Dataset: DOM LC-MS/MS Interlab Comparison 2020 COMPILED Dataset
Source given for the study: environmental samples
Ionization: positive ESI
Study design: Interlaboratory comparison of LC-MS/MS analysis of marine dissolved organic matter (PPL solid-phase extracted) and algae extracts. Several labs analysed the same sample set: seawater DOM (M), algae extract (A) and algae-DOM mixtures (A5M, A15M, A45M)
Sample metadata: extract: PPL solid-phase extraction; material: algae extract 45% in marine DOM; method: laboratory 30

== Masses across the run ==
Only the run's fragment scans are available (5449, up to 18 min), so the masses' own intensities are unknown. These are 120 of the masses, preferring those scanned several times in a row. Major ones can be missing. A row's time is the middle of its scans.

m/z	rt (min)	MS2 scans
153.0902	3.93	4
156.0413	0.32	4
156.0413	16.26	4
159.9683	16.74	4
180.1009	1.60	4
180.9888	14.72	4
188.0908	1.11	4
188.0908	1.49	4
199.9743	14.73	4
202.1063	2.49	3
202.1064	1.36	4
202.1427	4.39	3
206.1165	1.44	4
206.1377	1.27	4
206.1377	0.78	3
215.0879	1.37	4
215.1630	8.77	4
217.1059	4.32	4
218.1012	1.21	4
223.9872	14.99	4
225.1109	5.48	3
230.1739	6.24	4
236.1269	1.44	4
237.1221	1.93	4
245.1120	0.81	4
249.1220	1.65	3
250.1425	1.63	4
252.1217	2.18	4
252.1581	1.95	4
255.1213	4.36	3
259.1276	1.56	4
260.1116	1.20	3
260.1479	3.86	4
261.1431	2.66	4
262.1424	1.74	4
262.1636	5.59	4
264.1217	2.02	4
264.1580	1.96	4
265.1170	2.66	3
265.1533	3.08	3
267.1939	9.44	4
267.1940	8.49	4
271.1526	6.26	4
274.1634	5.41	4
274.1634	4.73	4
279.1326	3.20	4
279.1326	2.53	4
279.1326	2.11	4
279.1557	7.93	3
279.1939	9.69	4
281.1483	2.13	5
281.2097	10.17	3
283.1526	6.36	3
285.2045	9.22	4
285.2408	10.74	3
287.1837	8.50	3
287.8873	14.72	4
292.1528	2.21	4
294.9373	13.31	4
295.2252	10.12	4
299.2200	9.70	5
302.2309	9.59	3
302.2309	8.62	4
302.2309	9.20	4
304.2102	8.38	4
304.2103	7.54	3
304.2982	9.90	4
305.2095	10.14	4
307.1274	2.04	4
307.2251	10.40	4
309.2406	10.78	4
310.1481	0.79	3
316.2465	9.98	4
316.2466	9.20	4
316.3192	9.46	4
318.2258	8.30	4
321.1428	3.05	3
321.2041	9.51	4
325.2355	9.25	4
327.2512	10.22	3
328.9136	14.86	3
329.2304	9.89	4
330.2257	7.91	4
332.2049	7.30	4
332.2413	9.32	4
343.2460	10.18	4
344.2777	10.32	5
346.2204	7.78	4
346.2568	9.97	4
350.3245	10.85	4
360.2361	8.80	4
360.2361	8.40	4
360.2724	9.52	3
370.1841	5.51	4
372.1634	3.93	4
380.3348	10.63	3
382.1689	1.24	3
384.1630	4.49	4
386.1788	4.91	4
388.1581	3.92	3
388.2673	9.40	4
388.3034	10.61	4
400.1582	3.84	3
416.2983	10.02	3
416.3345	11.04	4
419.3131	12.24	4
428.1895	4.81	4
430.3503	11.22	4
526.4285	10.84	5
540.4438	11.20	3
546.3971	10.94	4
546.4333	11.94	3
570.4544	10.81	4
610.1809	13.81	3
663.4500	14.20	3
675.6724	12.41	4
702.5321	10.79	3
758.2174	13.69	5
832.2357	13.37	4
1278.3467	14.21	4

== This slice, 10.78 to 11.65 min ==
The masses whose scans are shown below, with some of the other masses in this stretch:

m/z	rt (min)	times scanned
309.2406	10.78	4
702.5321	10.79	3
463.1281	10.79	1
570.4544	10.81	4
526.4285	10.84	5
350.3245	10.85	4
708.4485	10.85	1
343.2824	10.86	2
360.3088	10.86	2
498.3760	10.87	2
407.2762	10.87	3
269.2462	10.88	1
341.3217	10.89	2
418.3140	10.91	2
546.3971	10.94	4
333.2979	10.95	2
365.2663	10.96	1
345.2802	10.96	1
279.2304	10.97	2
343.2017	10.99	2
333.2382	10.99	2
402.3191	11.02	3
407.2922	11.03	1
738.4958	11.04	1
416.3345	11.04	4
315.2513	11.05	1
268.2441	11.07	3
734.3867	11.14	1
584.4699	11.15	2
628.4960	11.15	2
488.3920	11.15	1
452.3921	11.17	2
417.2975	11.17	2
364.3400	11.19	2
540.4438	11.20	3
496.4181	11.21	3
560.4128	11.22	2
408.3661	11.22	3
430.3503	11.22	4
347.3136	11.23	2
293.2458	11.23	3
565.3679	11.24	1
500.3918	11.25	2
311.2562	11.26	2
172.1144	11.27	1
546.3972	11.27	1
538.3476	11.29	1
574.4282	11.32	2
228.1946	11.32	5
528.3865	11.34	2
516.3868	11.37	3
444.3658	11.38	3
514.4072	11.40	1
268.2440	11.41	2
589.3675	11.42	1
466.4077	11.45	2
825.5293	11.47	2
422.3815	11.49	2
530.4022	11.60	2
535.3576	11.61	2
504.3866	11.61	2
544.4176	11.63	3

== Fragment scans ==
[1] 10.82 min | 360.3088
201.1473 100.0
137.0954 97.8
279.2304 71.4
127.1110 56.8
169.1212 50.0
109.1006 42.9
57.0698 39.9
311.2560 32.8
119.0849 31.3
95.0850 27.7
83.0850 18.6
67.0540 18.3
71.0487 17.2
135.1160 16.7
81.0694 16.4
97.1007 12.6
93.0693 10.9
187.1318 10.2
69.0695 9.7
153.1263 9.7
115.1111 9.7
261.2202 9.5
Likely formula C20H38O4 ([M+NH4]+, ion C20H42NO4+).
Peak formulas, by exact mass: 311.2560 = C19H35O3+; 279.2304 = C18H31O2+; 261.2202 = C18H29O+; 201.1473 = C11H21O3+ (loss of C9H21NO); 187.1318 = C10H19O3+ (loss of C10H23NO); 169.1212 = C10H17O2+; 153.1263 = C10H17O+; 137.0954 = C9H13O+; 135.1160 = C10H15+; 127.1110 = C8H15O+; 119.0849 = C9H11+; 115.1111 = C7H15O+; 109.1006 = C8H13+; 97.1007 = C7H13+; 95.0850 = C7H11+; 93.0693 = C7H9+; 83.0850 = C6H11+; 81.0694 = C6H9+; 71.0487 = C4H7O+; 69.0695 = C5H9+; 67.0540 = C5H7+; 57.0698 = C4H9+

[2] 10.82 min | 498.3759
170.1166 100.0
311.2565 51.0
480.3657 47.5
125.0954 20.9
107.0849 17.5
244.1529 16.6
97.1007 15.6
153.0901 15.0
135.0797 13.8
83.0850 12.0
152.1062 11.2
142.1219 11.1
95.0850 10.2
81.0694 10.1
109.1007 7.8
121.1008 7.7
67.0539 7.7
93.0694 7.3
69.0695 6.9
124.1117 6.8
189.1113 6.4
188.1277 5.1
Likely formula C28H51NO6 ([M+H]+, ion C28H52NO6+). Likely class: Glycerolipids.
Peak formulas, by exact mass: 480.3657 = C28H50NO5+ (loss of H2O); 311.2565 = C19H35O3+ (loss of C9H17NO3); 244.1529 = C12H22NO4+; 189.1113 = C9H17O4+; 188.1277 = C9H18NO3+; 170.1166 = C9H16NO2+; 153.0901 = C9H13O2+; 152.1062 = C9H14NO+; 142.1219 = C8H16NO+; 135.0797 = C9H11O+; 125.0954 = C8H13O+; 124.1117 = C8H14N+; 109.1007 = C8H13+; 107.0849 = C8H11+; 97.1007 = C7H13+; 95.0850 = C7H11+; 93.0694 = C7H9+; 83.0850 = C6H11+; 81.0694 = C6H9+; 69.0695 = C5H9+; 67.0539 = C5H7+
Candidates for C28H51NO6 [M+H]+, with the chance of each: CCCCCCC=CCCCCCCCC(=O)OC(CO)COC(=O)CCCCCCCC(N)=O (in silico), p=0.09; CCCCCCC=CCCCCCCCC(=O)OCC(O)COC(=O)CCCCCCCC(N)=O (in silico), p=0.04; other, p=0.87

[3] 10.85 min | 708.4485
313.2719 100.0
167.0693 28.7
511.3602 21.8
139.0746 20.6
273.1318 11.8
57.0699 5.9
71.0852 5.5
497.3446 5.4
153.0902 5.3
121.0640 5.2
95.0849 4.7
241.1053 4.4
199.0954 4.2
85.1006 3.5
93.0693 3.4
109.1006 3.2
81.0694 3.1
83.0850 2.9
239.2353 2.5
Likely formula C35H62O13 ([M+NH4]+, ion C35H66NO13+).
Peak formulas, by exact mass: 511.3602 = C29H51O7+ (loss of C6H15NO6); 497.3446 = C28H49O7+; 313.2719 = C19H37O3+; 273.1318 = C13H21O6+; 241.1053 = C12H17O5+; 199.0954 = C10H15O4+; 167.0693 = C9H11O3+; 153.0902 = C9H13O2+; 139.0746 = C8H11O2+; 121.0640 = C8H9O+; 95.0849 = C7H11+; 71.0852 = C5H11+; 57.0699 = C4H9+

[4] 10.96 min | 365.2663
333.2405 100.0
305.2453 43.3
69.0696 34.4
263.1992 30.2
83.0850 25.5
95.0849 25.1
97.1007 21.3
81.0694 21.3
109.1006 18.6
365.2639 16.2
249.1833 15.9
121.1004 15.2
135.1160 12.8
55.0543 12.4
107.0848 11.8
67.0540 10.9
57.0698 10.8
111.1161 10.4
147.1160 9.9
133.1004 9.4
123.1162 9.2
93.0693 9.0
Ion formula C22H37O4+; adduct and structure open.
Peak formulas, by exact mass: 365.2639 = precursor; 333.2405 = C21H33O3+ (loss of CH4O); 305.2453 = C20H33O2+ (loss of C2H4O2); 263.1992 = C17H27O2+ (loss of C5H10O2); 249.1833 = C16H25O2+ (loss of C6H12O2); 147.1160 = C11H15+; 135.1160 = C10H15+; 133.1004 = C10H13+; 123.1162 = C9H15+; 111.1161 = C8H15+; 109.1006 = C8H13+; 107.0848 = C8H11+; 97.1007 = C7H13+; 95.0849 = C7H11+; 93.0693 = C7H9+; 83.0850 = C6H11+; 81.0694 = C6H9+; 69.0696 = C5H9+; 67.0540 = C5H7+; 57.0698 = C4H9+; 55.0543 = C4H7+

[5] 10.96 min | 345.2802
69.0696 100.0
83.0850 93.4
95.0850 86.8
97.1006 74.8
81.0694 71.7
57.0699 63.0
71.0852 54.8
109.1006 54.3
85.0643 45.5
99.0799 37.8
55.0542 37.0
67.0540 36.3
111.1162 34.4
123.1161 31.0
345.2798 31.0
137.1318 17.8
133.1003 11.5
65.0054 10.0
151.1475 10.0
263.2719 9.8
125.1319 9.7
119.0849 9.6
Level 4: C20H40O2S | [M+H]+.
Peak formulas, by exact mass: 345.2798 = precursor; 263.2719 = C19H35+; 151.1475 = C11H19+; 137.1318 = C10H17+; 133.1003 = C10H13+; 125.1319 = C9H17+; 123.1161 = C9H15+; 119.0849 = C9H11+; 111.1162 = C8H15+; 109.1006 = C8H13+; 99.0799 = C6H11O+; 97.1006 = C7H13+; 95.0850 = C7H11+; 85.0643 = C5H9O+; 83.0850 = C6H11+; 81.0694 = C6H9+; 71.0852 = C5H11+; 69.0696 = C5H9+; 67.0540 = C5H7+; 65.0054 = CH5OS+; 57.0699 = C4H9+; 55.0542 = C4H7+

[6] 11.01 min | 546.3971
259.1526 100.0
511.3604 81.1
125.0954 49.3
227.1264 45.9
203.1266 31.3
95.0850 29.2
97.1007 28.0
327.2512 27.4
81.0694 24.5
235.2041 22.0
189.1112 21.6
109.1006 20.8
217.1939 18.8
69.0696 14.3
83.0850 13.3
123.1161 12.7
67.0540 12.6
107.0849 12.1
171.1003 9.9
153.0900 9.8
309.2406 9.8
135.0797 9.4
Likely formula C29H52O8 ([M+NH4]+, ion C29H56NO8+).
Peak formulas, by exact mass: 511.3604 = C29H51O7+ (loss of H2O + NH3); 327.2512 = C19H35O4+; 309.2406 = C19H33O3+; 259.1526 = C13H23O5+; 235.2041 = C16H27O+; 227.1264 = C12H19O4+; 217.1939 = C16H25+; 203.1266 = C10H19O4+; 189.1112 = C9H17O4+; 171.1003 = C9H15O3+; 153.0900 = C9H13O2+; 135.0797 = C9H11O+; 125.0954 = C8H13O+; 123.1161 = C9H15+; 109.1006 = C8H13+; 107.0849 = C8H11+; 97.1007 = C7H13+; 95.0850 = C7H11+; 83.0850 = C6H11+; 81.0694 = C6H9+; 69.0696 = C5H9+; 67.0540 = C5H7+

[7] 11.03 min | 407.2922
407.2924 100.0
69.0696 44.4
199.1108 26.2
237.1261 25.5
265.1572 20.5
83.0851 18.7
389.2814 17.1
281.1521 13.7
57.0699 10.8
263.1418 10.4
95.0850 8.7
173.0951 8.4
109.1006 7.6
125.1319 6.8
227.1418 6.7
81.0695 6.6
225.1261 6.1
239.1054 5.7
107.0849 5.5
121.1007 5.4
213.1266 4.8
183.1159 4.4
Ion formula C28H39O2+; adduct and structure open.
Peak formulas, by exact mass: 407.2924 = precursor; 389.2814 = C28H37O+ (loss of H2O); 281.1521 = C19H21O2+ (loss of C9H18); 265.1572 = C19H21O+ (loss of C9H18O); 263.1418 = C19H19O+ (loss of C9H20O); 239.1054 = C16H15O2+ (loss of C12H24); 237.1261 = C17H17O+ (loss of C11H22O); 227.1418 = C16H19O+ (loss of C12H20O); 225.1261 = C16H17O+ (loss of C12H22O); 213.1266 = C15H17O+ (loss of C13H22O); 199.1108 = C14H15O+; 183.1159 = C14H15+; 173.0951 = C12H13O+; 125.1319 = C9H17+; 109.1006 = C8H13+; 107.0849 = C8H11+; 95.0850 = C7H11+; 83.0851 = C6H11+; 81.0695 = C6H9+; 69.0696 = C5H9+; 57.0699 = C4H9+

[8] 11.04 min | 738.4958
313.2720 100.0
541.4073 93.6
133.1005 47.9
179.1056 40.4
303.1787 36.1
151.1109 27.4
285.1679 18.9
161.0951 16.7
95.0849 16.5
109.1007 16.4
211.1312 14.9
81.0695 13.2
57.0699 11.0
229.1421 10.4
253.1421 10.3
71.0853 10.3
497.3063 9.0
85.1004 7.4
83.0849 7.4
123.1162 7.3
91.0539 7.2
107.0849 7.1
Likely formula C37H68O13 ([M+NH4]+, ion C37H72NO13+).
Peak formulas, by exact mass: 541.4073 = C31H57O7+ (loss of C6H15NO6); 313.2720 = C19H37O3+; 303.1787 = C15H27O6+; 285.1679 = C15H25O5+; 253.1421 = C14H21O4+; 229.1421 = C12H21O4+; 211.1312 = C12H19O3+; 179.1056 = C11H15O2+; 161.0951 = C11H13O+; 151.1109 = C10H15O+; 133.1005 = C10H13+; 123.1162 = C9H15+; 109.1007 = C8H13+; 107.0849 = C8H11+; 95.0849 = C7H11+; 91.0539 = C7H7+; 85.1004 = C6H13+; 83.0849 = C6H11+; 81.0695 = C6H9+; 71.0853 = C5H11+; 57.0699 = C4H9+

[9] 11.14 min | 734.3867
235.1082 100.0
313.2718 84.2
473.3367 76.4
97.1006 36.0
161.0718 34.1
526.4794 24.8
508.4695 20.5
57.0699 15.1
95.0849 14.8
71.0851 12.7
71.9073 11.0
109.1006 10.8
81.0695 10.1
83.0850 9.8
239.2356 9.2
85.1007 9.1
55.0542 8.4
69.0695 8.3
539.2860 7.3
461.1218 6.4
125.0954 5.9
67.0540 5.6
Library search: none. Formula: undetermined. By mass alone: 125.0954 C8H13O+, 109.1006 C8H13+, 97.1006 C7H13+, 95.0849 C7H11+, 85.1007 C6H13+, 83.0850 C6H11+, 81.0695 C6H9+, 71.0851 C5H11+, 69.0695 C5H9+, 67.0540 C5H7+, 57.0699 C4H9+, 55.0542 C4H7+.

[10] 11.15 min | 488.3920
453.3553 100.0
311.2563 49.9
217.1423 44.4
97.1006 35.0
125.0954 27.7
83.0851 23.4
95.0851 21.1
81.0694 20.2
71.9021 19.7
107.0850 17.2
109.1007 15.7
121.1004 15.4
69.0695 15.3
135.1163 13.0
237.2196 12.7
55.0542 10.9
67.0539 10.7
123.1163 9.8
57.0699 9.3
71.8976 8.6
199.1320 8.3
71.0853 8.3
Best ion formula, uncertain: C27H54NO6+.
Peak formulas, by exact mass: 453.3553 = C27H49O5+ (loss of H2O + NH3); 311.2563 = C19H35O3+ (loss of C8H19NO3); 237.2196 = C16H29O+; 217.1423 = C11H21O4+; 199.1320 = C11H19O3+; 135.1163 = C10H15+; 125.0954 = C8H13O+; 123.1163 = C9H15+; 109.1007 = C8H13+; 107.0850 = C8H11+; 97.1006 = C7H13+; 95.0851 = C7H11+; 83.0851 = C6H11+; 81.0694 = C6H9+; 71.0853 = C5H11+; 69.0695 = C5H9+; 67.0539 = C5H7+; 57.0699 = C4H9+; 55.0542 = C4H7+

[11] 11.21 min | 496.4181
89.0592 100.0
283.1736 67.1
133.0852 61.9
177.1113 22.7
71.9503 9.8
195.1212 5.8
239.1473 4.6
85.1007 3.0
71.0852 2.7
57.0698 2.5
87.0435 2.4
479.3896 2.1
Likely formula C26H54O7 ([M+NH4]+, ion C26H58NO7+). Likely class: Organooxygen compounds.
Peak formulas, by exact mass: 283.1736 = C12H27O7+; 239.1473 = C10H23O6+; 195.1212 = C8H19O5+

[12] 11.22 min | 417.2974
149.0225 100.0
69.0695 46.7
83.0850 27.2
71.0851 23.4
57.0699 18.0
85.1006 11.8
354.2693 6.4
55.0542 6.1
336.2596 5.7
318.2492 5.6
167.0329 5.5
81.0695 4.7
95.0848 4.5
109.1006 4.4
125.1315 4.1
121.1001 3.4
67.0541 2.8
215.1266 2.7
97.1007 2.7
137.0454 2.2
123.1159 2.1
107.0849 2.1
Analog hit: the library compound | CC(CC(=O)OCC=CCO)C1CCC2C3CCC4CC(O)CCC4(C)C3CCC12C | [M+H]+ | delta -16.0313 | -CH4. Ion C26H41O4+, neutral C26H40O4. The scaffold is a hypothesis.
Peak formulas, by exact mass: 167.0329 = C8H7O4+; 149.0225 = C8H5O3+; 125.1315 = C9H17+; 85.1006 = C6H13+; 83.0850 = C6H11+; 71.0851 = C5H11+; 69.0695 = C5H9+; 57.0699 = C4H9+; 55.0542 = C4H7+

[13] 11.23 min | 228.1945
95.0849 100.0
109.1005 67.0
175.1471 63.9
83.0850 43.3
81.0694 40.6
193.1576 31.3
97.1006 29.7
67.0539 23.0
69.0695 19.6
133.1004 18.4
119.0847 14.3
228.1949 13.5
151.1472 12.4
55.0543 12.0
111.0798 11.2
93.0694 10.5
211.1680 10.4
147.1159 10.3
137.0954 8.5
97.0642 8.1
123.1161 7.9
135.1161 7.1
Ion formula C13H26NO2+; adduct and structure open. Likely class: Fatty Acyls.
Peak formulas, by exact mass: 228.1949 = precursor; 211.1680 = C13H23O2+ (loss of NH3); 193.1576 = C13H21O+ (loss of H2O + NH3); 175.1471 = C13H19+ (loss of 2 H2O + NH3); 151.1472 = C11H19+ (loss of C2H7NO2); 147.1159 = C11H15+; 135.1161 = C10H15+; 133.1004 = C10H13+; 123.1161 = C9H15+ (loss of C4H11NO2); 119.0847 = C9H11+; 111.0798 = C7H11O+ (loss of C6H15NO); 109.1005 = C8H13+ (loss of C5H13NO2); 97.1006 = C7H13+ (loss of C6H13NO2); 97.0642 = C6H9O+ (loss of C7H17NO); 95.0849 = C7H11+ (loss of C6H15NO2); 93.0694 = C7H9+; 83.0850 = C6H11+ (loss of C7H15NO2); 81.0694 = C6H9+ (loss of C7H17NO2); 69.0695 = C5H9+ (loss of C8H17NO2); 67.0539 = C5H7+ (loss of C8H19NO2); 55.0543 = C4H7+ (loss of C9H19NO2)

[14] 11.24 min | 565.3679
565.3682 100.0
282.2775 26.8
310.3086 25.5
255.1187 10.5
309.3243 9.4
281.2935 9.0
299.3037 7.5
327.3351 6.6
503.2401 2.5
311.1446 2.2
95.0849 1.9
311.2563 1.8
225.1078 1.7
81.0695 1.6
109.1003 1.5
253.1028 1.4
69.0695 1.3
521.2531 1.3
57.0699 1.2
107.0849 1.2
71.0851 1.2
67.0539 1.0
Ion formula C30H54NaO8+; adduct and structure open. Another ion of the same compound would help confirm this.

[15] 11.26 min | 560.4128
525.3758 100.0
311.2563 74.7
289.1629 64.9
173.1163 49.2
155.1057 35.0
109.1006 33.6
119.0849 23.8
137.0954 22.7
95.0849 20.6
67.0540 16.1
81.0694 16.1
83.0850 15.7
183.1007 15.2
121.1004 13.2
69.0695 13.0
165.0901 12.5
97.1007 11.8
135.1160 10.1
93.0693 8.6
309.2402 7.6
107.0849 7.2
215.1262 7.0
Likely formula C30H54O8 ([M+NH4]+, ion C30H58NO8+).
Peak formulas, by exact mass: 525.3758 = C30H53O7+ (loss of H2O + NH3); 311.2563 = C19H35O3+; 309.2402 = C19H33O3+; 289.1629 = C14H25O6+; 215.1262 = C11H19O4+; 183.1007 = C10H15O3+; 173.1163 = C9H17O3+; 165.0901 = C10H13O2+; 155.1057 = C9H15O2+; 137.0954 = C9H13O+; 135.1160 = C10H15+; 119.0849 = C9H11+; 109.1006 = C8H13+; 107.0849 = C8H11+; 97.1007 = C7H13+; 95.0849 = C7H11+; 93.0693 = C7H9+; 83.0850 = C6H11+; 81.0694 = C6H9+; 69.0695 = C5H9+; 67.0540 = C5H7+

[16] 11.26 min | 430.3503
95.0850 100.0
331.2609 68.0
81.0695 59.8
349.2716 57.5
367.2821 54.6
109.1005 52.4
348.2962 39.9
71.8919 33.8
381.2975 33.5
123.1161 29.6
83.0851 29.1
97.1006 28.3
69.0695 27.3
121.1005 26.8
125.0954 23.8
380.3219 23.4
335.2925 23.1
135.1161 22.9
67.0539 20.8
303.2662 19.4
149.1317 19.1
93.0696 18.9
Likely formula C24H44O5 ([M+NH4]+, ion C24H48NO5+).
Peak formulas, by exact mass: 381.2975 = C23H41O4+; 367.2821 = C22H39O4+; 349.2716 = C22H37O3+; 335.2925 = C22H39O2+; 331.2609 = C22H35O2+; 303.2662 = C21H35O+; 149.1317 = C11H17+; 135.1161 = C10H15+; 125.0954 = C8H13O+; 123.1161 = C9H15+; 109.1005 = C8H13+; 97.1006 = C7H13+; 95.0850 = C7H11+; 93.0696 = C7H9+; 83.0851 = C6H11+; 81.0695 = C6H9+; 69.0695 = C5H9+; 67.0539 = C5H7+
Candidates for C24H44O5 [M+NH4]+, with the chance of each: CCCCCCCCCCCCCCCCC1(OC)C=CC(CC(=O)OC)OO1, p=0.17; other, p=0.83

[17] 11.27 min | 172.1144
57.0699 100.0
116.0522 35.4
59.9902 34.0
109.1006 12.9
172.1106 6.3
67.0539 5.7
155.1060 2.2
Likely formula C9H17NS ([M+H]+, ion C9H18NS+).
Peak formulas, by exact mass: 116.0522 = C5H10NS+ (loss of C4H8); 109.1006 = C8H13+ (loss of CH5NS); 67.0539 = C5H7+ (loss of C4H11NS); 59.9902 = CH2NS+ (loss of C8H16); 57.0699 = C4H9+ (loss of C5H9NS)
Candidates for C9H17NS [M+H]+, with the chance of each: 1-isothiocyanato-2,4,4-trimethylpentane, CC(CN=C=S)CC(C)(C)C, p=0.12; 1-isothiocyanatooctane, CCCCCCCCN=C=S, p=0.11; CC(C)CCCCCN=C=S (in silico), p=0.09; 1-isothiocyanato-2-methylheptane, CCCCCC(C)CN=C=S, p=0.03; other, p=0.65

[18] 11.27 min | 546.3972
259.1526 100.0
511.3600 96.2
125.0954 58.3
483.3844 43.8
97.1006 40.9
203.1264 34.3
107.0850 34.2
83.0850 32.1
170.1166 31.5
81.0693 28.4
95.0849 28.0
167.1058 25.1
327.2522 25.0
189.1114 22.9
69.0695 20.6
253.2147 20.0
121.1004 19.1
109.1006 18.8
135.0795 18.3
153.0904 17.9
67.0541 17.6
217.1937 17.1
Ion formula C29H56NO8+; adduct and structure open.
Peak formulas, by exact mass: 511.3600 = C29H51O7+ (loss of H2O + NH3); 259.1526 = C13H23O5+; 253.2147 = C16H29O2+; 217.1937 = C16H25+; 203.1264 = C10H19O4+; 189.1114 = C9H17O4+; 170.1166 = C9H16NO2+; 167.1058 = C10H15O2+; 153.0904 = C9H13O2+; 135.0795 = C9H11O+; 125.0954 = C8H13O+; 109.1006 = C8H13+; 107.0850 = C8H11+; 97.1006 = C7H13+; 95.0849 = C7H11+; 83.0850 = C6H11+; 81.0693 = C6H9+; 69.0695 = C5H9+; 67.0541 = C5H7+

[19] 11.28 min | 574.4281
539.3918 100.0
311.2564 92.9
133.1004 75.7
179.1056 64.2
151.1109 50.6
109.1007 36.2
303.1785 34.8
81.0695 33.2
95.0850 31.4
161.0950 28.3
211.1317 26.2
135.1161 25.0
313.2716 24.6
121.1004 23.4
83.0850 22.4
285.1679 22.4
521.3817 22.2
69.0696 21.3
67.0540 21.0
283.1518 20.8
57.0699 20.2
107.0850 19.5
Likely formula C31H56O8 ([M+NH4]+, ion C31H60NO8+).
Peak formulas, by exact mass: 539.3918 = C31H55O7+ (loss of H2O + NH3); 521.3817 = C31H53O6+ (loss of 2 H2O + NH3); 313.2716 = C19H37O3+; 311.2564 = C19H35O3+; 303.1785 = C15H27O6+; 285.1679 = C15H25O5+; 283.1518 = C15H23O5+; 211.1317 = C12H19O3+; 179.1056 = C11H15O2+; 161.0950 = C11H13O+; 151.1109 = C10H15O+; 135.1161 = C10H15+; 133.1004 = C10H13+; 109.1007 = C8H13+; 107.0850 = C8H11+; 95.0850 = C7H11+; 83.0850 = C6H11+; 81.0695 = C6H9+; 69.0696 = C5H9+; 67.0540 = C5H7+; 57.0699 = C4H9+

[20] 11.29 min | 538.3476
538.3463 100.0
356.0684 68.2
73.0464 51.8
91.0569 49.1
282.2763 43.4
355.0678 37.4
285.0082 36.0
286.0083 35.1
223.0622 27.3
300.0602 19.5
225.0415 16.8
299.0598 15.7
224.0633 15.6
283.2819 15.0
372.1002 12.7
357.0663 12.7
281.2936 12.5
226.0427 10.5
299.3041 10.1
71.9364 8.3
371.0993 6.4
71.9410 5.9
Best ion formula, uncertain: C28H53KNO6+. Another ion of the same compound would help confirm this. Much of the strong signal is not assigned to this ion.

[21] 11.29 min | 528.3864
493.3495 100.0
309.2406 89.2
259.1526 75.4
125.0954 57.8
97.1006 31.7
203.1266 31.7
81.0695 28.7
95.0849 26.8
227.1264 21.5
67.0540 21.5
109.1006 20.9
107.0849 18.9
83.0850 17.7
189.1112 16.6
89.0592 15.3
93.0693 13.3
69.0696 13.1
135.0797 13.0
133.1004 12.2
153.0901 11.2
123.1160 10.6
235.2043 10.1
Likely formula C29H50O7 ([M+NH4]+, ion C29H54NO7+).
Peak formulas, by exact mass: 493.3495 = C29H49O6+ (loss of H2O + NH3); 309.2406 = C19H33O3+; 259.1526 = C13H23O5+; 235.2043 = C16H27O+; 227.1264 = C12H19O4+; 203.1266 = C10H19O4+; 189.1112 = C9H17O4+; 153.0901 = C9H13O2+; 135.0797 = C9H11O+; 133.1004 = C10H13+; 125.0954 = C8H13O+; 123.1160 = C9H15+; 109.1006 = C8H13+; 107.0849 = C8H11+; 97.1006 = C7H13+; 95.0849 = C7H11+; 93.0693 = C7H9+; 83.0850 = C6H11+; 81.0695 = C6H9+; 69.0696 = C5H9+; 67.0540 = C5H7+
Candidates for C29H50O7 [M+NH4]+, with the chance of each: CCCC=CCC=CCCCCCCCC(=O)OC(CO)COC(=O)CCCCCCCC(=O)OC (in silico), p=0.10; CCCC=CCC=CCCCCCCCC(=O)OCC(CO)OC(=O)CCCCCCCC(=O)OC (in silico), p=0.03; other, p=0.87

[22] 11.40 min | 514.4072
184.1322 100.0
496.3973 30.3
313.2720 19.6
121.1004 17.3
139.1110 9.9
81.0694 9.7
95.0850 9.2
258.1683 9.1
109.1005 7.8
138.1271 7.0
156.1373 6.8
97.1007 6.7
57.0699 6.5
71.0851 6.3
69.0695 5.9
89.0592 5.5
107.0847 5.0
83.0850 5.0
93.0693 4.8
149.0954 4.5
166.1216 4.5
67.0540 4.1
Ion formula C29H56NO6+; adduct and structure open. Likely class: Glycerolipids.
Peak formulas, by exact mass: 496.3973 = C29H54NO5+ (loss of H2O); 313.2720 = C19H37O3+; 258.1683 = C13H24NO4+; 184.1322 = C10H18NO2+; 166.1216 = C10H16NO+; 156.1373 = C9H18NO+; 149.0954 = C10H13O+; 139.1110 = C9H15O+; 138.1271 = C9H16N+; 109.1005 = C8H13+; 107.0847 = C8H11+; 97.1007 = C7H13+; 95.0850 = C7H11+; 93.0693 = C7H9+; 83.0850 = C6H11+; 81.0694 = C6H9+; 71.0851 = C5H11+; 69.0695 = C5H9+; 67.0540 = C5H7+; 57.0699 = C4H9+

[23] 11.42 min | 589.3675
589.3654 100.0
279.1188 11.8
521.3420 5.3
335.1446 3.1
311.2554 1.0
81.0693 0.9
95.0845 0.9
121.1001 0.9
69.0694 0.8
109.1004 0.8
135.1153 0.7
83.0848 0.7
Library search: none. Ranked ion formulas (unconfirmed): C32H54NaO8+, score 0.53. If right, neutral C32H54O8, [M+Na]+. Under C32H54NaO8+: peaks explained: 521.3420 C28H50NaO7+, 335.1446 C16H24NaO6+, 311.2554 C19H35O3+, 279.1188 C13H20NaO5+, 135.1153 C10H15+, 109.1004 C8H13+, 95.0845 C7H11+, 83.0848 C6H11+, 81.0693 C6H9+, 69.0694 C5H9+.

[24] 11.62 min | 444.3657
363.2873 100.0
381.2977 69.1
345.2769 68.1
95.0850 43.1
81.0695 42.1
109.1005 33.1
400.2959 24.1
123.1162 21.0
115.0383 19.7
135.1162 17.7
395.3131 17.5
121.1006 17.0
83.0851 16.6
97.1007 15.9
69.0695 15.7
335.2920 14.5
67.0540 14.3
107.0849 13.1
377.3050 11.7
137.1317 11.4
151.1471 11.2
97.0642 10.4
Likely formula C25H46O5 ([M+NH4]+, ion C25H50NO5+). Likely class: Fatty Acyls.
Peak formulas, by exact mass: 395.3131 = C24H43O4+; 381.2977 = C23H41O4+; 363.2873 = C23H39O3+; 345.2769 = C23H37O2+; 335.2920 = C22H39O2+; 151.1471 = C11H19+; 137.1317 = C10H17+; 135.1162 = C10H15+; 123.1162 = C9H15+; 115.0383 = C5H7O3+; 109.1005 = C8H13+; 107.0849 = C8H11+; 97.1007 = C7H13+; 97.0642 = C6H9O+; 95.0850 = C7H11+; 83.0851 = C6H11+; 81.0695 = C6H9+; 69.0695 = C5H9+; 67.0540 = C5H7+

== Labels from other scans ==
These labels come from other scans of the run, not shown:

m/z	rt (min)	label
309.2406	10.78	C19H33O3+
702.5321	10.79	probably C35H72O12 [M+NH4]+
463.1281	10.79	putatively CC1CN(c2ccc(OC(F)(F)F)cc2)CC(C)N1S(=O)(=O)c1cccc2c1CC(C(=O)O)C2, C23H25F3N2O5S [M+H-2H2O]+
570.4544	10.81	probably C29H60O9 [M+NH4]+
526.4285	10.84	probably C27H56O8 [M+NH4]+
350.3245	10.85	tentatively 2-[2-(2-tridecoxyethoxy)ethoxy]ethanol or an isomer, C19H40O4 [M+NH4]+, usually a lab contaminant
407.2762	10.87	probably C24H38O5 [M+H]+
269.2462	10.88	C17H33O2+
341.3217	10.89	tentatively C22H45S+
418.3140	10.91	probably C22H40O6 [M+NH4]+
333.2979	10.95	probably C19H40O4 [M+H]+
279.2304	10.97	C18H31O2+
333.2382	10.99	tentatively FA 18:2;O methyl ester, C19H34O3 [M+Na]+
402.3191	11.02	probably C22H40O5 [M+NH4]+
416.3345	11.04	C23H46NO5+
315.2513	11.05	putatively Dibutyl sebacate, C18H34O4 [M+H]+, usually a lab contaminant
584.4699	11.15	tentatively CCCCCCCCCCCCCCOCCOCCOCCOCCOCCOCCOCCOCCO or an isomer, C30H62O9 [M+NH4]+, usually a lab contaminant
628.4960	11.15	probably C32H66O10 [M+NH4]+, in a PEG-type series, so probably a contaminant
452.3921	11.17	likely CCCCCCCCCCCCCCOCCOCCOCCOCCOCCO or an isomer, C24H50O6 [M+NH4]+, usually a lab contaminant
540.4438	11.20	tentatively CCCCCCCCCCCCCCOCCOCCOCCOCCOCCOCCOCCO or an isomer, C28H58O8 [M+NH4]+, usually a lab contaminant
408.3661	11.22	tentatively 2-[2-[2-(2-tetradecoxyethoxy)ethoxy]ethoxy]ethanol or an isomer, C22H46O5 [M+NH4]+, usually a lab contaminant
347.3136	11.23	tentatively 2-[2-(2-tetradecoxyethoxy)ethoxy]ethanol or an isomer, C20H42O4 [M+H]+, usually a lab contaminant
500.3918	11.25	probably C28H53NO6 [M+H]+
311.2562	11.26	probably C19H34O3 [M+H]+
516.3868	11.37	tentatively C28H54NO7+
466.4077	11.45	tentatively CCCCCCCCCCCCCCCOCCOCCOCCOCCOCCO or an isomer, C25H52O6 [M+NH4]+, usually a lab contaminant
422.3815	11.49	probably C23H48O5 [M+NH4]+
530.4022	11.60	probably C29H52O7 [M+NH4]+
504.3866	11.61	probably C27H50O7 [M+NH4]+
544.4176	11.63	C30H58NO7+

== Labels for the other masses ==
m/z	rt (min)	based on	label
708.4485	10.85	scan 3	probably C35H62O13 [M+NH4]+
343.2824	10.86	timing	probably [M+H]+ of the molecule that gives 360.3088 (C20H38O4)
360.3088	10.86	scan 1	probably C20H38O4 [M+NH4]+
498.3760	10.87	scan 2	probably C28H51NO6 [M+H]+
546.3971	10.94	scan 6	probably C29H52O8 [M+NH4]+
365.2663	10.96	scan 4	C22H37O4+
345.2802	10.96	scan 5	probably C20H40O2S [M+H]+
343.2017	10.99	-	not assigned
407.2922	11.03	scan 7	C28H39O2+
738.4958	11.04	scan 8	probably C37H68O13 [M+NH4]+
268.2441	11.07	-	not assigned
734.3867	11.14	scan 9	not assigned
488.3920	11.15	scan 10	tentatively C27H54NO6+
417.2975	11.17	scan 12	probably C26H40O4 [M+H]+
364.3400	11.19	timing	probably [M+NH4]+ of the molecule that gives 347.3136 (tentatively 2-[2-(2-tetradecoxyethoxy)ethoxy]ethanol or an isomer), usually a lab contaminant
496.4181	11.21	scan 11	probably C26H54O7 [M+NH4]+, in a PEG-type series, so probably a contaminant
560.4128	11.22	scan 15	probably C30H54O8 [M+NH4]+
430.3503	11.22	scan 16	probably C24H44O5 [M+NH4]+
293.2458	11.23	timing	probably [M+H-H2O]+ of the molecule that gives 311.2562 (C19H34O3)
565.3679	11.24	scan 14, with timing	probably [M+Na]+ of the molecule that gives 560.4128 (C30H54O8)
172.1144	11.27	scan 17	probably C9H17NS [M+H]+
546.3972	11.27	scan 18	C29H56NO8+
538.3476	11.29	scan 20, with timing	probably [M+K]+ of the molecule that gives 500.3918 (C28H53NO6)
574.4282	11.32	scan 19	probably C31H56O8 [M+NH4]+
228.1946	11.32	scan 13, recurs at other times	C13H26NO2+ (perhaps background, or a peak's tail)
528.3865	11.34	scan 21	probably C29H50O7 [M+NH4]+
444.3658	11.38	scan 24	probably C25H46O5 [M+NH4]+
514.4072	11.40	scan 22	C29H56NO6+
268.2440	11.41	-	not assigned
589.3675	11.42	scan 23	not assigned
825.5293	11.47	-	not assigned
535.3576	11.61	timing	probably [M+Na]+ of the molecule that gives 530.4022 (C29H52O7)

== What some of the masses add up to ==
- At 10.86 min, 2 masses probably come from one molecule, C20H38O4: 360.3088 [M+NH4]+ and 343.2824 [M+H]+.
- At 11.22 min, 2 masses probably come from one molecule, C30H54O8: 560.4128 [M+NH4]+ and 565.3679 [M+Na]+.
- At 11.23 min, 2 masses probably come from one molecule, tentatively 2-[2-(2-tetradecoxyethoxy)ethoxy]ethanol or an isomer (C20H42O4), usually a lab contaminant: 347.3136 [M+H]+ and 364.3400 [M+NH4]+.
- At 11.25 min, 2 masses probably come from one molecule, C28H53NO6: 500.3918 [M+H]+ and 538.3476 [M+K]+.
- At 11.26 min, 2 masses probably come from one molecule, C19H34O3: 311.2562 [M+H]+ and 293.2458 [M+H-H2O]+.
- At 11.60 min, 2 masses probably come from one molecule, C29H52O7: 530.4022 [M+NH4]+ and 535.3576 [M+Na]+.